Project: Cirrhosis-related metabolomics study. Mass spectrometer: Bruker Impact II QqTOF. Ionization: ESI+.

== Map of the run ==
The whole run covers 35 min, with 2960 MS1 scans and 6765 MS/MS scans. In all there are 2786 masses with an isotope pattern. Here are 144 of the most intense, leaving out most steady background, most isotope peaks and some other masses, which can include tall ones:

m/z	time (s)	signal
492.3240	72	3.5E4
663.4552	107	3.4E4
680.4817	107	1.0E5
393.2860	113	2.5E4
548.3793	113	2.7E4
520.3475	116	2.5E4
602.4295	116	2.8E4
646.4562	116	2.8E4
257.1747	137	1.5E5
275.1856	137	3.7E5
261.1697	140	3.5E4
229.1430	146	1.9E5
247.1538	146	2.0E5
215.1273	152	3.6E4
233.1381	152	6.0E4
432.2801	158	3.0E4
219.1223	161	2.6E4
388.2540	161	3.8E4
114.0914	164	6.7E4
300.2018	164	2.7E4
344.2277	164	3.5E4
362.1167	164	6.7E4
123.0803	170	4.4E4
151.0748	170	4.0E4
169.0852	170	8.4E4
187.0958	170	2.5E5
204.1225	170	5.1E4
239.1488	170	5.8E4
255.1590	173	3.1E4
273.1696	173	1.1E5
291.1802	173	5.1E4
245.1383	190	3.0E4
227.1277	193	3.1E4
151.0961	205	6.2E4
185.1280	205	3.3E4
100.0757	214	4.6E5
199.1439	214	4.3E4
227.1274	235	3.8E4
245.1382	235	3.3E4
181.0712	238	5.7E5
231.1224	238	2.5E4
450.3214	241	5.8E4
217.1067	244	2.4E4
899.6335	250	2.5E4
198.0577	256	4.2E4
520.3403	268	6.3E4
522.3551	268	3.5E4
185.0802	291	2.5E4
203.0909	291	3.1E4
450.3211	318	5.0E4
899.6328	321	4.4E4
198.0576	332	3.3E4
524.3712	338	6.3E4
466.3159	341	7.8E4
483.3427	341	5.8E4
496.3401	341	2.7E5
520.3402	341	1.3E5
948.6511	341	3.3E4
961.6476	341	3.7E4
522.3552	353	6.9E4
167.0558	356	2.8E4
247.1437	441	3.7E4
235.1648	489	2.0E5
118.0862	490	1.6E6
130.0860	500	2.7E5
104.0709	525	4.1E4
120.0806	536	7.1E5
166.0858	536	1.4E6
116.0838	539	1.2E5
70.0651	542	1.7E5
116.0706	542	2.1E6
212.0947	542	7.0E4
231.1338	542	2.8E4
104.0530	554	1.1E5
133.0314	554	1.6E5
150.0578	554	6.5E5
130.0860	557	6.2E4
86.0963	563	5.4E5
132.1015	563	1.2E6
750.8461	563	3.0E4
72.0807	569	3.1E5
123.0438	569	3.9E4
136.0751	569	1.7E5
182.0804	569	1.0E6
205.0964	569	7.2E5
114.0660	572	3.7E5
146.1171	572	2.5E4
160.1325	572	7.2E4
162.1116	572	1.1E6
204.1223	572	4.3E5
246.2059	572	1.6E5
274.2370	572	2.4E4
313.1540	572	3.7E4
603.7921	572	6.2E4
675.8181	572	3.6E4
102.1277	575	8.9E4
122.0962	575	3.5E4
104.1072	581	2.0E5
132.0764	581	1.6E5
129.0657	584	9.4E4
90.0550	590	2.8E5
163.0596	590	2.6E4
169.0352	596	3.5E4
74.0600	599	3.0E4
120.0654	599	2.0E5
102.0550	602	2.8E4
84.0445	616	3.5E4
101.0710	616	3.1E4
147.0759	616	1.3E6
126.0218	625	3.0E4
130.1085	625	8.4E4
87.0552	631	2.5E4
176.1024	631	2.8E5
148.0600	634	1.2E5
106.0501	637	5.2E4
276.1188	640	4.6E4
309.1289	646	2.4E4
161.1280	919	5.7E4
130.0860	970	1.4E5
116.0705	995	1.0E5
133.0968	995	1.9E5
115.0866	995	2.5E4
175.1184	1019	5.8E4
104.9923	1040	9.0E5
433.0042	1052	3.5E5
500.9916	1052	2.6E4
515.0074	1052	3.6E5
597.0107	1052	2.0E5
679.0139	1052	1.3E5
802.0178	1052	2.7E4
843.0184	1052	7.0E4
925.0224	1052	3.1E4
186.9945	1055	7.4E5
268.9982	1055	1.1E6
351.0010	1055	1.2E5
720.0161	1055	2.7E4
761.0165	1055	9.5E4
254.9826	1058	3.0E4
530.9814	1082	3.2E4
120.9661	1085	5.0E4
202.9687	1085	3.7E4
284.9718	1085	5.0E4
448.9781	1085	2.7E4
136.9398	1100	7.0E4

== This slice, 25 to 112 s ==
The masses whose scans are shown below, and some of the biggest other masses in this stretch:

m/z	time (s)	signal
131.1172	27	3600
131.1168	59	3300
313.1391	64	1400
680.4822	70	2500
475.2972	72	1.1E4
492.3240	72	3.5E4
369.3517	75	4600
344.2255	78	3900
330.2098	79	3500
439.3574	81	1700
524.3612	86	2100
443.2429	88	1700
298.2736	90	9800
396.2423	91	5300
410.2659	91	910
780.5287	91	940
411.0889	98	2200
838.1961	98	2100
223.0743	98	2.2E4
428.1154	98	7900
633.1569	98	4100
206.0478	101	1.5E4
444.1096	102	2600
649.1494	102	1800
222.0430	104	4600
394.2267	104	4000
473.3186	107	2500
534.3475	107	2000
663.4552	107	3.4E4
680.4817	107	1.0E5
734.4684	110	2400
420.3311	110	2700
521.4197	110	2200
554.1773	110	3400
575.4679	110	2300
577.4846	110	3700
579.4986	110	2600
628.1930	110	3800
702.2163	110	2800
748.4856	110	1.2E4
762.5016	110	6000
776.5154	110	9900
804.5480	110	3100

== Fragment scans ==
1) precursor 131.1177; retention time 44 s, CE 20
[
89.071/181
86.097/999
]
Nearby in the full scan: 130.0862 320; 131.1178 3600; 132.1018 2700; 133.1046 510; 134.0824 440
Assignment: C6H15N2O+; most likely C6H14N2O as [M+H]+. No structure assigned. A better scan would help confirm this. (p = 0.75).
Structure candidates for C6H14N2O [M+H]+, most likely first:
- isoleucinamide, CCC(C)C(N)C(N)=O (0.06)
- CC(C)CC(N)C(N)=O (0.04)
- none of these (0.90)

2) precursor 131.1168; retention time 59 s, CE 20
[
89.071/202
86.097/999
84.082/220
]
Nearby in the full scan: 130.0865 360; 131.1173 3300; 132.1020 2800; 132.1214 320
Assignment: C6H15N2O+; most likely C6H14N2O as [M+H]+. No structure assigned. (p = 0.87). Class: Carboxylic acids and derivatives.
Structure candidates for C6H14N2O [M+H]+, most likely first:
- 2-(ethylamino)butanamide, CCNC(CC)C(N)=O (0.05)
- 2-[ethyl(methyl)amino]propanamide, CCN(C)C(C)C(N)=O (0.05)
- isoleucinamide, CCC(C)C(N)C(N)=O (0.05)
- CC(C)CC(N)C(N)=O (0.05)
- none of these (0.80)

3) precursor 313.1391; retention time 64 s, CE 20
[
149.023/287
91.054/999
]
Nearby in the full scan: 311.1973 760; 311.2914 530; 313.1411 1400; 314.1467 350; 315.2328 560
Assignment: Assigned product ions: 149.023 C8H5O3+, 91.054 C7H7+. [M+H]+ of C19H20O4: Benzyl butyl phthalate, CCCCOC(=O)c1ccccc1C(=O)OCc1ccccc1, or an isomer much like it. (p = 0.96). Class: Benzene and substituted derivatives.
Structure candidates for C19H20O4 [M+H]+, most likely first:
- Benzyl butyl phthalate, CCCCOC(=O)c1ccccc1C(=O)OCc1ccccc1 (0.47)
- none of these (0.53)

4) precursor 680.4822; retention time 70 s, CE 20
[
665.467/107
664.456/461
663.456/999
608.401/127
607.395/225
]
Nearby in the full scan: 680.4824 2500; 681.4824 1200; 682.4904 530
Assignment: Tentative composition C42H67NO4P+. (p = 0.67)

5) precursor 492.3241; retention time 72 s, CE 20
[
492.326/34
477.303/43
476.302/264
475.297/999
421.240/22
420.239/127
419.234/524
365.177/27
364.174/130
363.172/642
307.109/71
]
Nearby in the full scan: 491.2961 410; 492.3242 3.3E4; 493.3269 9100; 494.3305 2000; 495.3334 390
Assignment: Fragments: 475.297 C28H44O4P+, 363.172 C20H28O4P+. Likely bis(2,4-ditert-butylphenyl) hydrogen phosphate, CC(C)(C)c1ccc(OP(=O)(O)Oc2ccc(C(C)(C)C)cc2C(C)(C)C)c(C(C)(C)C)c1 (C28H43O4P, [M+NH4]+). (p = 0.71). Class: Organic phosphoric acids and derivatives.
Structure candidates for C28H43O4P [M+NH4]+, most likely first:
- bis(2,4-ditert-butylphenyl) hydrogen phosphate, CC(C)(C)c1ccc(OP(=O)(O)Oc2ccc(C(C)(C)C)cc2C(C)(C)C)c(C(C)(C)C)c1 (0.71)
- none of these (0.29)

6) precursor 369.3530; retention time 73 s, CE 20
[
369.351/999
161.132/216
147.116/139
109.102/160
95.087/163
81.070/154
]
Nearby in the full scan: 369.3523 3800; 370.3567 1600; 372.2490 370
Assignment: Fragment formulas: 161.132 C12H17+, 147.116 C11H15+, 109.102 C8H13+, 95.087 C7H11+, 81.070 C6H9+. Tentatively Cholesterol, CC(C)CCCC(C)C1CCC2C3CC=C4CC(O)CCC4(C)C3CCC12C or a related isomer (C27H46O, [M+H-H2O]+). (p = 0.59).
Structure candidates, most likely first:
- Cholesterol, CC(C)CCCC(C)C1CCC2C3CC=C4CC(O)CCC4(C)C3CCC12C as [M+H-H2O]+ (0.10)
- 5beta-cholestane-3alpha,7alpha-diol, CC(C)CCCC(C)C1CCC2C3C(O)CC4CC(O)CCC4(C)C3CCC12C as [M+H-2H2O]+ (0.03)
- 5-beta-cholestan-3-beta,6-beta-diol, CC(C)CCCC(C)C1CCC2C3CC(O)C4CC(O)CCC4(C)C3CCC12C as [M+H-2H2O]+ (0.03)
- none of these (0.84)

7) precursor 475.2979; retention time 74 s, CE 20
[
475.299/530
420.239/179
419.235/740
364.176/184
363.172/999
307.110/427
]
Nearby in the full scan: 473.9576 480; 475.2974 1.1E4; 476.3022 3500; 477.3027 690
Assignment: Appears at about the same time as scan 5, and together they fit one molecule, C28H43O4P, as [M+NH4]+ there and [M+H]+ here. Fragments: 419.235 C24H36O4P+, 363.172 C20H28O4P+, 307.110 C16H20O4P+. [M+H]+ of C28H43O4P; best candidate, uncertain: bis(2,4-ditert-butylphenyl) hydrogen phosphate, CC(C)(C)c1ccc(OP(=O)(O)Oc2ccc(C(C)(C)C)cc2C(C)(C)C)c(C(C)(C)C)c1. (p = 0.56). Class: Organic phosphoric acids and derivatives.
Structure candidates for C28H43O4P [M+H]+, most likely first:
- bis(2,4-ditert-butylphenyl) hydrogen phosphate, CC(C)(C)c1ccc(OP(=O)(O)Oc2ccc(C(C)(C)C)cc2C(C)(C)C)c(C(C)(C)C)c1 (0.56)
- none of these (0.44)

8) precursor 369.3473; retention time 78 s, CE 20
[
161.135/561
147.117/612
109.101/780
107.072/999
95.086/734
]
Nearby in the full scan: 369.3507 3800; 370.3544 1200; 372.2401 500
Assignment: Composition C27H45+; not identified further. (p = 0.95) Class: Steroids and steroid derivatives. A better scan would help confirm this.

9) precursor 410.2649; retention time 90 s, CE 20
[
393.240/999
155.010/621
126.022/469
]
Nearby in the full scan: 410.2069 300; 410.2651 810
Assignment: Tentative composition C19H41NO6P+. This ion alone may not settle the call. (p = 0.74)

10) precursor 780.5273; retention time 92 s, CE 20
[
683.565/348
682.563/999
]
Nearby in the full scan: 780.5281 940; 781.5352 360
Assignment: C40H78NO11S+; most likely C40H77NO11S as [M+H]+. No structure assigned. (p = 0.77) Class: Sphingolipids. A better scan would help confirm this.

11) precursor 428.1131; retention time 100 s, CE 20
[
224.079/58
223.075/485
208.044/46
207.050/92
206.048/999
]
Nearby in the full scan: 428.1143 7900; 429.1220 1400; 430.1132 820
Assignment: Ranked ion formulas (unconfirmed): C17H22N3O8S+ 0.13.

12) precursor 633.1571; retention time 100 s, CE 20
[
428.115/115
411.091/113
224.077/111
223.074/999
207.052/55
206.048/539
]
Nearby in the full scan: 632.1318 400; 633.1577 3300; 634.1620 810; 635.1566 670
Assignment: Ranked ion formulas (unconfirmed): C28H29N2O15+ 0.10.

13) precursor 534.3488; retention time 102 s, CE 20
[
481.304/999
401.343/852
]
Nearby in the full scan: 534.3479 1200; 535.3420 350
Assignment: C27H52NO7S+; most likely C27H48O7S as [M+NH4]+. No structure assigned. (p = 0.92) Class: Steroids and steroid derivatives. A better scan would help confirm this.

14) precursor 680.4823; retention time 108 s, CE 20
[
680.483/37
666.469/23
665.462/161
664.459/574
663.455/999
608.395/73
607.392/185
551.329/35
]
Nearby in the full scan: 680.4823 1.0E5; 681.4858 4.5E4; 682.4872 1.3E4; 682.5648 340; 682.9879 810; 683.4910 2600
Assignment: Tentatively Tris(2,4-di-tert-butylphenyl)phosphate, CC(C)(C)c1ccc(OP(=O)(Oc2ccc(C(C)(C)C)cc2C(C)(C)C)Oc2ccc(C(C)(C)C)cc2C(C)(C)C)c(C(C)(C)C)c1 or a related isomer (C42H63O4P, [M+NH4]+). (p = 0.67).
Structure candidates for C42H63O4P [M+NH4]+, most likely first:
- Tris(2,4-di-tert-butylphenyl)phosphate, CC(C)(C)c1ccc(OP(=O)(Oc2ccc(C(C)(C)C)cc2C(C)(C)C)Oc2ccc(C(C)(C)C)cc2C(C)(C)C)c(C(C)(C)C)c1 (0.33)
- none of these (0.67)

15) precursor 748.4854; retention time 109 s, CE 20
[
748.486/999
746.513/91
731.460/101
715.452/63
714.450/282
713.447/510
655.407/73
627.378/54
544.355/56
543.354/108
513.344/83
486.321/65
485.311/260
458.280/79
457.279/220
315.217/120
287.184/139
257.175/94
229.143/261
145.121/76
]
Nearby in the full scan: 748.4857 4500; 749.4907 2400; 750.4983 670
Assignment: Ranked ion formulas (unconfirmed): C38H70NO13+ 0.25; C42H71NO8P+ 0.22. Neutral losses: NH3 to 731.460, H2O + NH3 to 713.447.

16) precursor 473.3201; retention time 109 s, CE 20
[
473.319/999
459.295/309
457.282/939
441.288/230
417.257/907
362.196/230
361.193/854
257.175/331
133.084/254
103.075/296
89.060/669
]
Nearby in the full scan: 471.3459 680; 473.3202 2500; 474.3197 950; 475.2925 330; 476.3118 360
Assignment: Neutral losses: C4H8 to 417.257. By mass alone: 89.060 C4H9O2+. Often a marker: 89.060 (polyethylene glycol unit); isomers are possible.

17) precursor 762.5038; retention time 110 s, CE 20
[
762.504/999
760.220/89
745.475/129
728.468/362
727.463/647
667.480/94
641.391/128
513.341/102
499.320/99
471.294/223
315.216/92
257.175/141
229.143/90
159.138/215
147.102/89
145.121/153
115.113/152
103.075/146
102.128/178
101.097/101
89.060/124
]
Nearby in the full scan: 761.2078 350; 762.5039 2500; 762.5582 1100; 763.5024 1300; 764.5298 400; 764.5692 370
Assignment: Neutral losses: NH3 to 745.475, H2O + NH3 to 727.463. By mass alone: 102.128 C6H16N+, 89.060 C4H9O2+. Often a marker: 89.060 (polyethylene glycol unit); isomers are possible.

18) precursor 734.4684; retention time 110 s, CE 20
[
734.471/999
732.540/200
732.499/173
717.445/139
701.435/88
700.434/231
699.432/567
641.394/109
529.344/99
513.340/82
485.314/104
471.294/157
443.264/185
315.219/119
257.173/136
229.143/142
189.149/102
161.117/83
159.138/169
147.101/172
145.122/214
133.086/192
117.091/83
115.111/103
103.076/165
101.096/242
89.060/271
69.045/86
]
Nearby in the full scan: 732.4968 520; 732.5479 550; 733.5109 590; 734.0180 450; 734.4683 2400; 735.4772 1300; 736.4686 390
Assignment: Ranked ion formulas (unconfirmed): C37H68NO13+ 0.28. Neutral losses: NH3 to 717.445, H2O + NH3 to 699.432. By mass alone: 89.060 C4H9O2+, 69.045 C3H5N2+. Often a marker: 89.060 (polyethylene glycol unit); isomers are possible.

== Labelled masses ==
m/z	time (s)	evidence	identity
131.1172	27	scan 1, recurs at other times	probably C6H14N2O [M+H]+ (perhaps background, or a peak's tail)
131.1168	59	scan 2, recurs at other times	probably C6H14N2O [M+H]+ (perhaps background, or a peak's tail)
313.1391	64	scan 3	Benzyl butyl phthalate or an isomer, C19H20O4 [M+H]+, usually a lab contaminant
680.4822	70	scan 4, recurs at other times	tentatively C42H67NO4P+ (perhaps background, or a peak's tail)
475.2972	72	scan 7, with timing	probably [M+H]+ of the molecule that gives 492.3240 (C28H43O4P), usually a lab contaminant
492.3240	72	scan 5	likely bis(2,4-ditert-butylphenyl) hydrogen phosphate, C28H43O4P [M+NH4]+, usually a lab contaminant
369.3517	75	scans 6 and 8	tentatively Cholesterol or an isomer, C27H46O [M+H-H2O]+
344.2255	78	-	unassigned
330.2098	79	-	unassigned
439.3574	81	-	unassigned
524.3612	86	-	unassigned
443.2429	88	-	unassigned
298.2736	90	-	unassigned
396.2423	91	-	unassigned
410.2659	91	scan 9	tentatively C19H41NO6P+
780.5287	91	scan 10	probably C40H77NO11S [M+H]+
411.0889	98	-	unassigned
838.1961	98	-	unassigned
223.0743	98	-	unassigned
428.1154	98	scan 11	unassigned
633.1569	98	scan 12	unassigned
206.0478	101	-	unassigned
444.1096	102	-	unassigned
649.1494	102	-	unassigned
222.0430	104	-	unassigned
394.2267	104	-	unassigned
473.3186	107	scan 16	unassigned
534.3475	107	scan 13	probably C27H48O7S [M+NH4]+
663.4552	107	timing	probably [M+H]+ of the molecule that gives 680.4817 (tentatively Tris(2,4-di-tert-butylphenyl)phosphate or an isomer), usually a lab contaminant
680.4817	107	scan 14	tentatively Tris(2,4-di-tert-butylphenyl)phosphate or an isomer, C42H63O4P [M+NH4]+, usually a lab contaminant
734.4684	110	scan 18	unassigned
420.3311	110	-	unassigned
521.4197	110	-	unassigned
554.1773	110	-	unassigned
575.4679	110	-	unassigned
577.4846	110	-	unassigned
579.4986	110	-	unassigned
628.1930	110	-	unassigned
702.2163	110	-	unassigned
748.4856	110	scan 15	unassigned
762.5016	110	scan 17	unassigned
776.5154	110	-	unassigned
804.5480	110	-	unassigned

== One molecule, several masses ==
- At 72 s, 2 masses probably come from one molecule, likely bis(2,4-ditert-butylphenyl) hydrogen phosphate (C28H43O4P), usually a lab contaminant: 492.3240 [M+NH4]+ and 475.2972 [M+H]+.
- At 107 s, 2 masses probably come from one molecule, tentatively Tris(2,4-di-tert-butylphenyl)phosphate or an isomer (C42H63O4P), usually a lab contaminant: 680.4817 [M+NH4]+ and 663.4552 [M+H]+.